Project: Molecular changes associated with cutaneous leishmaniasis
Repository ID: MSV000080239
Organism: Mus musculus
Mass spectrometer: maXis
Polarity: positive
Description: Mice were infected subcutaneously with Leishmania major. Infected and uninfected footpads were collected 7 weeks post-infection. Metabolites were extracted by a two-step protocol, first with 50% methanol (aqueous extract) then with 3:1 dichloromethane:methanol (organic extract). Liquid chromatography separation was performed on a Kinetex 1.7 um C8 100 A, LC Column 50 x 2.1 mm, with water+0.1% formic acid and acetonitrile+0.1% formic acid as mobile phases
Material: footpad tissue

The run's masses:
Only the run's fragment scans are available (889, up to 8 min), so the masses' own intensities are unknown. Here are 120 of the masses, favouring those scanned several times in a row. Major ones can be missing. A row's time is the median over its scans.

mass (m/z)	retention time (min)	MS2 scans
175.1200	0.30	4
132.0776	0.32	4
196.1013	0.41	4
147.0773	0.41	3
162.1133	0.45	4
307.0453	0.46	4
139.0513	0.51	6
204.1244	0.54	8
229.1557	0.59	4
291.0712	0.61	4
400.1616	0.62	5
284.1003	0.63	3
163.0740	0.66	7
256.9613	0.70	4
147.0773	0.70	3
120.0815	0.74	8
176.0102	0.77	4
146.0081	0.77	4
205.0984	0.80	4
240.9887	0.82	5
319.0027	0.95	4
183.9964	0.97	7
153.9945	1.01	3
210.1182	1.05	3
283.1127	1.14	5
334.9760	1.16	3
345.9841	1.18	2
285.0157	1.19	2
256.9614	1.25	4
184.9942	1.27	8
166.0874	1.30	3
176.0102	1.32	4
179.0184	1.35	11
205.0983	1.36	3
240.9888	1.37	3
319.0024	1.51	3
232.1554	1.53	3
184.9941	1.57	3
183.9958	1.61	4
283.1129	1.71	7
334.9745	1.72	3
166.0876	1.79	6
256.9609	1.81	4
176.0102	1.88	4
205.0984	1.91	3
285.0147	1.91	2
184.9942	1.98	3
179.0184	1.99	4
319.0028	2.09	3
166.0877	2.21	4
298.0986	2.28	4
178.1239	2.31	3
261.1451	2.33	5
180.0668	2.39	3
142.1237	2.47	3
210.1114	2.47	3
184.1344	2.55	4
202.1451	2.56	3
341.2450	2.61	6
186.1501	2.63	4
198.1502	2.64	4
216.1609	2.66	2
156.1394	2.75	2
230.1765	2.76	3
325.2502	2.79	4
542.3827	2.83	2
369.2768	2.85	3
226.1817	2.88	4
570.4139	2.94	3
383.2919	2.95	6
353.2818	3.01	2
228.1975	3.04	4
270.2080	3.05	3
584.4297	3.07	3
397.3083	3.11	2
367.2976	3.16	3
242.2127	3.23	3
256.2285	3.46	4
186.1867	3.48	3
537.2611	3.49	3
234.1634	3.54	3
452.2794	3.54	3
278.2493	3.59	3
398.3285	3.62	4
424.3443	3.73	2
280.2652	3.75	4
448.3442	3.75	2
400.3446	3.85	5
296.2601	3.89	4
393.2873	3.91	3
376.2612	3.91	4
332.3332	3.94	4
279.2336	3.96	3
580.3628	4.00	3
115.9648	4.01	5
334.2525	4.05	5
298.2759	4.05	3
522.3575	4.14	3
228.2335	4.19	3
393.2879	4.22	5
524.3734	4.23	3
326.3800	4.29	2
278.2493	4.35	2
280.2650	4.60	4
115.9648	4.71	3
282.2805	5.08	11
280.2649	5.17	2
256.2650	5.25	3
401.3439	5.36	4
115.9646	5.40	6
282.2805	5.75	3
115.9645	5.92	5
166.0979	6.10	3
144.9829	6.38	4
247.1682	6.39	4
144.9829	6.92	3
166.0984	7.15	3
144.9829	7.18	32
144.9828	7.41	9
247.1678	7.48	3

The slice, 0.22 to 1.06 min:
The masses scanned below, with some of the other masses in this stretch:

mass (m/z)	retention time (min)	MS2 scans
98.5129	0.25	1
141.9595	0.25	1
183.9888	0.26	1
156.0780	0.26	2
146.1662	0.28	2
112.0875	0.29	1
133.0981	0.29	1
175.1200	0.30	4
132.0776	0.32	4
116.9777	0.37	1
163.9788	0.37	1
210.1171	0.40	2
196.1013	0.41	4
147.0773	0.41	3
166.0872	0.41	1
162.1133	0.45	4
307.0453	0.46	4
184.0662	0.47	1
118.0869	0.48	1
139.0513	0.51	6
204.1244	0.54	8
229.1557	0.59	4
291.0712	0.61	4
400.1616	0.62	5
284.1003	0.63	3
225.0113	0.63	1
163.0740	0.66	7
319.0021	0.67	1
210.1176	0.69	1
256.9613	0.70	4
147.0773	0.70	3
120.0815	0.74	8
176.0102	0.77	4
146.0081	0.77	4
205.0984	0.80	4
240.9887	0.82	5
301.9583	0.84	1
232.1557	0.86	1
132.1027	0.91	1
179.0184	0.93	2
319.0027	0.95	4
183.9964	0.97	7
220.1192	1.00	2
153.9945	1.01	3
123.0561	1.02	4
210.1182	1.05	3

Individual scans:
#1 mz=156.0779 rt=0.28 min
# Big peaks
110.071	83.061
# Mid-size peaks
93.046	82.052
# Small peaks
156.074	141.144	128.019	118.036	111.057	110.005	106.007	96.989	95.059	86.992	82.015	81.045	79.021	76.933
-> histidine, C6H9N3O2, [M+H]+, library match (level 2). SMILES NC(Cc1cnc[nH]1)C(=O)O. (Organic acids and derivatives > Carboxylic acids and derivatives).
Fragment ions:
  m/z 111.057 C5H7N2O+ (loss of CH3NO)
  m/z 110.071 C5H8N3+ histidine immonium
  m/z 93.046 C5H5N2+ (loss of CH5NO2)
  m/z 83.061 C4H7N2+ (loss of C2H3NO2)
  m/z 81.045 C4H5N2+ (loss of C2H5NO2)

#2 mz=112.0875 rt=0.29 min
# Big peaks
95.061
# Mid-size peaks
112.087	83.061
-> Ion formula C5H10N3+; adduct and structure open. (p = 1.00). Class: Organonitrogen compounds. Possibly formed in the source.
Fragment ions:
  m/z 112.087 precursor
  m/z 95.061 C5H7N2+ (loss of NH3)
  m/z 83.061 C4H7N2+ (loss of CH3N)

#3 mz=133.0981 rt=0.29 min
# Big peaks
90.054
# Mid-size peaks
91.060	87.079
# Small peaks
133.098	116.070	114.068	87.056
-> C5H13N2O2+; most likely C5H12N2O2 as [M+H]+. No structure assigned. (p = 0.95). Class: Carboxylic acids and derivatives.
Fragment ions:
  m/z 133.098 precursor
  m/z 116.070 C5H10NO2+ (loss of NH3)
  m/z 90.054 C3H8NO2+ (loss of C2H5N)
  m/z 87.056 C3H7N2O+ (loss of C2H6O)
Chance of each structure for C5H12N2O2 [M+H]+:
  2-(1-aminoethylamino)propanoic acid, CC(N)NC(C)C(=O)O, p=48%
  2-aminoethyl (2S)-2-aminopropanoate, CC(N)C(=O)OCCN, p=4%
  2-aminoethyl 2-(methylamino)acetate, CNCC(=O)OCCN, p=3%
  other, p=45%

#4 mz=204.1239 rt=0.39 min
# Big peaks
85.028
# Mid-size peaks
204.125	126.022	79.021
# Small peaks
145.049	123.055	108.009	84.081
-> Ion formula C9H18NO4+; adduct and structure open. (p = 1.00).
Fragment ions:
  m/z 204.125 precursor
  m/z 145.049 C6H9O4+ (loss of C3H9N)
  m/z 85.028 C4H5O2+ (loss of C5H13NO2)
  m/z 84.081 C5H10N+ (loss of C4H8O4)

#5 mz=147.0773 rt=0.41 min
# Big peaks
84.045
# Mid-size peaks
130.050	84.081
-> C5H10N2O3, seen as [M+H]+. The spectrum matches Glutamine, N=C(O)CCC(N)C(=O)O (MSI level 2).
Fragment ions:
  m/z 130.050 C5H8NO3+ (loss of NH3)
  m/z 84.045 C4H6NO+ (loss of CH5NO2)

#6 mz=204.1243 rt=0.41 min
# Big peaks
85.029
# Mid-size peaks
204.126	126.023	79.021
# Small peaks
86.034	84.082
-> Ion formula C9H18NO4+; adduct and structure open. (p = 1.00).
Fragment ions:
  m/z 204.126 precursor
  m/z 85.029 C4H5O2+ (loss of C5H13NO2)
  m/z 84.082 C5H10N+ (loss of C4H8O4)

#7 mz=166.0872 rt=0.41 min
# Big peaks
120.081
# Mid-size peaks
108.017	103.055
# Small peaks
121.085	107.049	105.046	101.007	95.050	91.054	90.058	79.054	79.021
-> [M+H]+ of C9H11NO2; probably Phenylalanine, NC(Cc1ccccc1)C(=O)O or a near isomer. (p = 0.73). Class: Carboxylic acids and derivatives.
Fragment ions:
  m/z 120.081 C8H10N+ (loss of CH2O2)
  m/z 103.055 C8H7+ (loss of CH5NO2)
  m/z 95.050 C6H7O+ (loss of C3H5NO)
  m/z 91.054 C7H7+ (loss of C2H5NO2)
  m/z 79.054 C6H7+ (loss of C3H5NO2)
Chance of each structure for C9H11NO2 [M+H]+:
  Phenylalanine, NC(Cc1ccccc1)C(=O)O, p=46%
  other, p=54%

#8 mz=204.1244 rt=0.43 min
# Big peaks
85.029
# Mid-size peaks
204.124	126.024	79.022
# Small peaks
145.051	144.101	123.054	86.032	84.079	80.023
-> Ion formula C9H18NO4+; adduct and structure open. (p = 1.00).
Fragment ions:
  m/z 204.124 precursor
  m/z 144.101 C7H14NO2+ (loss of C2H4O2)
  m/z 85.029 C4H5O2+ (loss of C5H13NO2)

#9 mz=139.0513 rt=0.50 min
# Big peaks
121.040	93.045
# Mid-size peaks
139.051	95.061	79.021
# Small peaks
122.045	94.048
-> Level 2: Urocanic acid | C6H6N2O2 | [M+H]+ | O=C(O)C=Cc1c[nH]cn1.
Fragment ions:
  m/z 139.051 precursor
  m/z 121.040 C6H5N2O+ (loss of H2O)
  m/z 95.061 C5H7N2+ (loss of CO2)
  m/z 93.045 C5H5N2+ (loss of CH2O2)

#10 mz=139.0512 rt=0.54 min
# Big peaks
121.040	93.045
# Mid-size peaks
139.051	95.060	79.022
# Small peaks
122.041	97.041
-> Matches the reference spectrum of Urocanic acid. Formula C6H6N2O2, ion [M+H]+, structure O=C(O)C=Cc1c[nH]cn1.
Fragment ions:
  m/z 139.051 precursor
  m/z 121.040 C6H5N2O+ (loss of H2O)
  m/z 97.041 C4H5N2O+ (loss of C2H2O)
  m/z 95.060 C5H7N2+ (loss of CO2)
  m/z 93.045 C5H5N2+ (loss of CH2O2)

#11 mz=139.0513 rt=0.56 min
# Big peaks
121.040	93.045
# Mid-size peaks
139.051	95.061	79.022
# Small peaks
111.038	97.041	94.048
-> C6H6N2O2, seen as [M+H]+. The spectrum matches Urocanic acid, O=C(O)C=Cc1c[nH]cn1 (MSI level 2).
Fragment ions:
  m/z 139.051 precursor
  m/z 121.040 C6H5N2O+ (loss of H2O)
  m/z 97.041 C4H5N2O+ (loss of C2H2O)
  m/z 95.061 C5H7N2+ (loss of CO2)
  m/z 93.045 C5H5N2+ (loss of CH2O2)

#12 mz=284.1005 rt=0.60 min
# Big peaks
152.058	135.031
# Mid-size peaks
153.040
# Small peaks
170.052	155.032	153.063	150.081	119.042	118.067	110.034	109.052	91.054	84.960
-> Formula C10H13N5O5, ion [M+H]+. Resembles Guanosine (OCC1OC(n2cnc3c(=O)[nH]c(N)nc32)C(O)C1O) but not peak for peak; possibly an isomer. The spectrum does not separate it from Crotonoside (Nc1[nH]c(=O)nc2c1ncn2C1OC(CO)C(O)C1O).
Fragment ions:
  m/z 153.040 C5H5N4O2+ (loss of C5H9NO3)
  m/z 110.034 C4H4N3O+ (loss of C6H10N2O4)
  m/z 109.052 C4H5N4+ (loss of C6H9NO5)

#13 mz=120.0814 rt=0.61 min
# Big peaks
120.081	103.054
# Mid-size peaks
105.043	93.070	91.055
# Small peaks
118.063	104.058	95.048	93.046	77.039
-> Ion formula C8H10N+; adduct and structure open. (p = 1.00).
Fragment ions:
  m/z 120.081 precursor
  m/z 103.054 C8H7+ (loss of NH3)
  m/z 93.070 C7H9+ (loss of HCN)
  m/z 91.055 C7H7+ (loss of CH3N)
  m/z 77.039 C6H5+ (loss of C2H5N)

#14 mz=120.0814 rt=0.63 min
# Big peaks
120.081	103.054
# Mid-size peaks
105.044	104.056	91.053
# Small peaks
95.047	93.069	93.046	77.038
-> Ion formula C8H10N+; adduct and structure open. (p = 1.00).
Fragment ions:
  m/z 120.081 precursor
  m/z 103.054 C8H7+ (loss of NH3)
  m/z 93.069 C7H9+ (loss of HCN)
  m/z 91.053 C7H7+ (loss of CH3N)
  m/z 77.038 C6H5+ (loss of C2H5N)

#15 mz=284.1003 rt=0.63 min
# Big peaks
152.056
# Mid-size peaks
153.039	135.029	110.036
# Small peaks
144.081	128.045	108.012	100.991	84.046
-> C10H14N5O5+; most likely C10H13N5O5 as [M+H]+. No structure assigned. (p = 0.97). Class: Purine nucleosides.
Fragment ions:
  m/z 128.045 C4H6N3O2+ (loss of C6H8N2O3)
  m/z 110.036 C4H4N3O+ (loss of C6H10N2O4)
  m/z 84.046 C4H6NO+
Chance of each structure for C10H13N5O5 [M+H]+:
  Guanosine, Nc1nc2c(ncn2C2OC(CO)C(O)C2O)c(=O)[nH]1, p=42%
  other, p=58%

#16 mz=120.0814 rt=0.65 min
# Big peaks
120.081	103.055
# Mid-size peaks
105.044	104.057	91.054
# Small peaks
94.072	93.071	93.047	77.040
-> Ion formula C8H10N+; adduct and structure open. (p = 1.00).
Fragment ions:
  m/z 120.081 precursor
  m/z 103.055 C8H7+ (loss of NH3)
  m/z 93.071 C7H9+ (loss of HCN)
  m/z 91.054 C7H7+ (loss of CH3N)
  m/z 77.040 C6H5+ (loss of C2H5N)

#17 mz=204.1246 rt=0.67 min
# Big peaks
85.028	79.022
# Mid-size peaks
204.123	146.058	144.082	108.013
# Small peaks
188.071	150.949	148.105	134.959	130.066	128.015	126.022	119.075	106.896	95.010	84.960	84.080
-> Ion formula C9H18NO4+; adduct and structure open. (p = 1.00).
Fragment ions:
  m/z 204.123 precursor
  m/z 85.028 C4H5O2+ (loss of C5H13NO2)
  m/z 84.080 C5H10N+ (loss of C4H8O4)

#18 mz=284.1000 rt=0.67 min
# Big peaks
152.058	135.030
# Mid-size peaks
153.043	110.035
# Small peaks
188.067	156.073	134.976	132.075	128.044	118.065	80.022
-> C10H14N5O5+; most likely C10H13N5O5 as [M+H]+. No structure assigned. (p = 0.96). Class: Purine nucleosides.
Fragment ions:
  m/z 152.058 C5H6N5O+ (loss of C5H8O4)
  m/z 128.044 C4H6N3O2+ (loss of C6H8N2O3)
  m/z 118.065 C8H8N+ (loss of C2H6N4O5)
  m/z 110.035 C4H4N3O+ (loss of C6H10N2O4)
Chance of each structure for C10H13N5O5 [M+H]+:
  Guanosine, Nc1nc2c(ncn2C2OC(CO)C(O)C2O)c(=O)[nH]1, p=42%
  other, p=58%

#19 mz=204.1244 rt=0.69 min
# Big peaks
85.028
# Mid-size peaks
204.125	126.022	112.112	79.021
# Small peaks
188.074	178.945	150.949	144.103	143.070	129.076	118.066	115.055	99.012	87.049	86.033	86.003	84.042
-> Ion formula C9H18NO4+; adduct and structure open. (p = 1.00).
Fragment ions:
  m/z 204.125 precursor
  m/z 144.103 C7H14NO2+ (loss of C2H4O2)
  m/z 143.070 C7H11O3+ (loss of C2H7NO)
  m/z 118.066 C8H8N+
  m/z 115.055 C9H7+
  m/z 112.112 C7H14N+ (loss of C2H4O4)
  m/z 85.028 C4H5O2+ (loss of C5H13NO2)

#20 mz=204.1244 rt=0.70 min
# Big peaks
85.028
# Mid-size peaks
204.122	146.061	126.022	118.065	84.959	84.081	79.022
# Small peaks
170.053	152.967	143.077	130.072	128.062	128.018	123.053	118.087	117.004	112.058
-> Ion formula C9H18NO4+; adduct and structure open. (p = 1.00).
Fragment ions:
  m/z 204.122 precursor
  m/z 118.087 C5H12NO2+ (loss of C4H6O2)
  m/z 118.065 C8H8N+
  m/z 85.028 C4H5O2+ (loss of C5H13NO2)
  m/z 84.081 C5H10N+ (loss of C4H8O4)

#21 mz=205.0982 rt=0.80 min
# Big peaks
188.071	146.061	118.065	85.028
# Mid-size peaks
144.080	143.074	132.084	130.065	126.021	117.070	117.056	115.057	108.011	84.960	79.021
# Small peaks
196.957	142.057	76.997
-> C11H13N2O2+; most likely C11H12N2O2 as [M+H]+. No structure assigned. (p = 0.91). Class: Indoles and derivatives.
Fragment ions:
  m/z 188.071 C11H10NO2+ (loss of NH3)
  m/z 146.061 C9H8NO+ (loss of C2H5NO)
  m/z 144.080 C10H10N+ (loss of CH3NO2)
  m/z 130.065 C9H8N+ (loss of C2H5NO2)
  m/z 118.065 C8H8N+ (loss of C3H5NO2)
  m/z 117.070 C9H9+ (loss of C2H4N2O2)
  m/z 85.028 C4H5O2+ (loss of C7H8N2)
Chance of each structure for C11H12N2O2 [M+H]+:
  Tryptophan, NC(Cc1c[nH]c2ccccc12)C(=O)O, p=35%
  other, p=65%

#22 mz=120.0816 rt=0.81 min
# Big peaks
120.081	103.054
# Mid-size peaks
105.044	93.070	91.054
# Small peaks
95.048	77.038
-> Ion formula C8H10N+; adduct and structure open. (p = 1.00).
Fragment ions:
  m/z 120.081 precursor
  m/z 103.054 C8H7+ (loss of NH3)
  m/z 93.070 C7H9+ (loss of HCN)
  m/z 91.054 C7H7+ (loss of CH3N)
  m/z 77.038 C6H5+ (loss of C2H5N)

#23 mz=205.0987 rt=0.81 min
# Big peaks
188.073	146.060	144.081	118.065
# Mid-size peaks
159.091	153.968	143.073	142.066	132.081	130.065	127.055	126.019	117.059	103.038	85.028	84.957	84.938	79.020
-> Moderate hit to Tryptophan, NC(Cc1c[nH]c2ccccc12)C(=O)O; C11H12N2O2 as [M+H]+. The formula is firmer than the structure. Compound class: Organoheterocyclic compounds / Indoles and derivatives.
Fragment ions:
  m/z 188.073 C11H10NO2+ (loss of NH3)
  m/z 159.091 C10H11N2+ (loss of CH2O2)
  m/z 146.060 C9H8NO+ (loss of C2H5NO)
  m/z 144.081 C10H10N+ (loss of CH3NO2)
  m/z 142.066 C10H8N+ (loss of CH5NO2)
  m/z 132.081 C9H10N+ (loss of C2H3NO2)
  m/z 130.065 C9H8N+ (loss of C2H5NO2)
  m/z 127.055 C10H7+ (loss of CH6N2O2)
  m/z 118.065 C8H8N+ (loss of C3H5NO2)

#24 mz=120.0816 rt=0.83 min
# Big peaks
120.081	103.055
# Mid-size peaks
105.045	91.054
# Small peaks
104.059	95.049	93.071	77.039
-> Ion formula C8H10N+; adduct and structure open. (p = 1.00).
Fragment ions:
  m/z 120.081 precursor
  m/z 103.055 C8H7+ (loss of NH3)
  m/z 93.071 C7H9+ (loss of HCN)
  m/z 91.054 C7H7+ (loss of CH3N)

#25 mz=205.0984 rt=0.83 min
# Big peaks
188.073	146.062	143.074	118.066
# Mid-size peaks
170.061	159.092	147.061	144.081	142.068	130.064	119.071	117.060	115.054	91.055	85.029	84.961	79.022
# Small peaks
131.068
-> C11H12N2O2, [M+H]+: Tryptophan or an isomer (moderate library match). c1[nH]c2ccccc2c1CC(N)C(=O)O. Class: Organoheterocyclic compounds > Indoles and derivatives.
Fragment ions:
  m/z 188.073 C11H10NO2+ (loss of NH3)
  m/z 170.061 C11H8NO+ (loss of H2O + NH3)
  m/z 159.092 C10H11N2+ (loss of CH2O2)
  m/z 146.062 C9H8NO+ (loss of C2H5NO)
  m/z 144.081 C10H10N+ (loss of CH3NO2)
  m/z 130.064 C9H8N+ (loss of C2H5NO2)
  m/z 118.066 C8H8N+ (loss of C3H5NO2)
  m/z 115.054 C9H7+ (loss of C2H6N2O2)
  m/z 91.055 C7H7+ (loss of C4H6N2O2)

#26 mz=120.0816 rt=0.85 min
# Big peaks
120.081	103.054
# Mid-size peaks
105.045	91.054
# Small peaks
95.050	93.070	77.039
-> Ion formula C8H10N+; adduct and structure open. (p = 1.00).
Fragment ions:
  m/z 120.081 precursor
  m/z 103.054 C8H7+ (loss of NH3)
  m/z 93.070 C7H9+ (loss of HCN)
  m/z 91.054 C7H7+ (loss of CH3N)

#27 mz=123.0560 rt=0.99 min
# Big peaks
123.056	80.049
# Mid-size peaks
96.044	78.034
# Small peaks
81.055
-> [M+H]+ of C6H6N2O: Nicotinamide, NC(=O)c1cccnc1. (p = 0.91). Class: Pyridines and derivatives.
Fragment ions:
  m/z 123.056 precursor
  m/z 96.044 C5H6NO+ (loss of HCN)
  m/z 80.049 C5H6N+ (loss of HNCO)
  m/z 78.034 C5H4N+ (loss of CH3NO)
Chance of each structure for C6H6N2O [M+H]+:
  Nicotinamide, NC(=O)c1cccnc1, p=91%
  other, p=9%

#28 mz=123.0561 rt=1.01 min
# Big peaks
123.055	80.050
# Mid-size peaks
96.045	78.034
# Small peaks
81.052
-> [M+H]+ of C6H6N2O: Nicotinamide, NC(=O)c1cccnc1. (p = 0.91). Class: Pyridines and derivatives.
Fragment ions:
  m/z 123.055 precursor
  m/z 96.045 C5H6NO+ (loss of HCN)
  m/z 80.050 C5H6N+ (loss of HNCO)
  m/z 78.034 C5H4N+ (loss of CH3NO)
Chance of each structure for C6H6N2O [M+H]+:
  Nicotinamide, NC(=O)c1cccnc1, p=91%
  other, p=9%

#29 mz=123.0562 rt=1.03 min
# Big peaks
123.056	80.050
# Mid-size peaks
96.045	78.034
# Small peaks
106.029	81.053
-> Likely Nicotinamide, NC(=O)c1cccnc1 (C6H6N2O, [M+H]+). (p = 0.90). Class: Pyridines and derivatives.
Fragment ions:
  m/z 123.056 precursor
  m/z 96.045 C5H6NO+ (loss of HCN)
  m/z 80.050 C5H6N+ (loss of HNCO)
  m/z 78.034 C5H4N+ (loss of CH3NO)
Chance of each structure for C6H6N2O [M+H]+:
  Nicotinamide, NC(=O)c1cccnc1, p=90%
  other, p=10%

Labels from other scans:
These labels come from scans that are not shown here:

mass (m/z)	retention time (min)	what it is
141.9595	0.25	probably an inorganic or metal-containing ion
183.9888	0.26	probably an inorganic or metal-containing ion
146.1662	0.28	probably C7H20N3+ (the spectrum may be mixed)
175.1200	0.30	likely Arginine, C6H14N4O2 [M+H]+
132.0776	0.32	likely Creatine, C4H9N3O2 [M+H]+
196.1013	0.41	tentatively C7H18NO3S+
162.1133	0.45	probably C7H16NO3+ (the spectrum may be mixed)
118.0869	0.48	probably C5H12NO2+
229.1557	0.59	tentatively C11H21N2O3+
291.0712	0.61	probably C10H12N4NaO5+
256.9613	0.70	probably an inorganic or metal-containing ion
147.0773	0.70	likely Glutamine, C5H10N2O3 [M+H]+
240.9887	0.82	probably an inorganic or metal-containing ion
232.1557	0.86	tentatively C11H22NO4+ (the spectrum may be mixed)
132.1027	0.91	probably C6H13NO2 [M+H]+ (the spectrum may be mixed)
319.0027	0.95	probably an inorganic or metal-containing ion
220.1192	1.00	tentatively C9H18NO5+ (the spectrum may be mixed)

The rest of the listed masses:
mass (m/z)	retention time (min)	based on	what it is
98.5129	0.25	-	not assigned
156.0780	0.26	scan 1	putatively histidine, C6H9N3O2 [M+H]+
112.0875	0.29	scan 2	C5H10N3+
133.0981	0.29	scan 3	probably C5H12N2O2 [M+H]+
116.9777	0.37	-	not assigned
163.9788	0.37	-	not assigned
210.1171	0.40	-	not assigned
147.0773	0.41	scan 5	putatively Glutamine, C5H10N2O3 [M+H]+
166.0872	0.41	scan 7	likely Phenylalanine or an isomer, C9H11NO2 [M+H]+
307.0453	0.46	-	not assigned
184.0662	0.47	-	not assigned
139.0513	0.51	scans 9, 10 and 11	putatively Urocanic acid, C6H6N2O2 [M+H]+
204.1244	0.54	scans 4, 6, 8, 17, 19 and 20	C9H18NO4+
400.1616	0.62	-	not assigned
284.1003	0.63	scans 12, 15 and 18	tentatively Guanosine or an isomer, C10H13N5O5 [M+H]+
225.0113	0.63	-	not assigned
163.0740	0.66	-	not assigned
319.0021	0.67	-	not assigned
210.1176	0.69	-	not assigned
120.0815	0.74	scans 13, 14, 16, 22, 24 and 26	C8H10N+
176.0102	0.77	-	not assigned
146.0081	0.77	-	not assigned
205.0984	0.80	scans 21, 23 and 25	tentatively Tryptophan or an isomer, C11H12N2O2 [M+H]+
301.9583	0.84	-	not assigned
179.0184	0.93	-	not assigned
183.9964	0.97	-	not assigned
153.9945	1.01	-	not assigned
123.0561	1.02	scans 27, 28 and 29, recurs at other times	Nicotinamide, C6H6N2O [M+H]+ (perhaps background, or a peak's tail)
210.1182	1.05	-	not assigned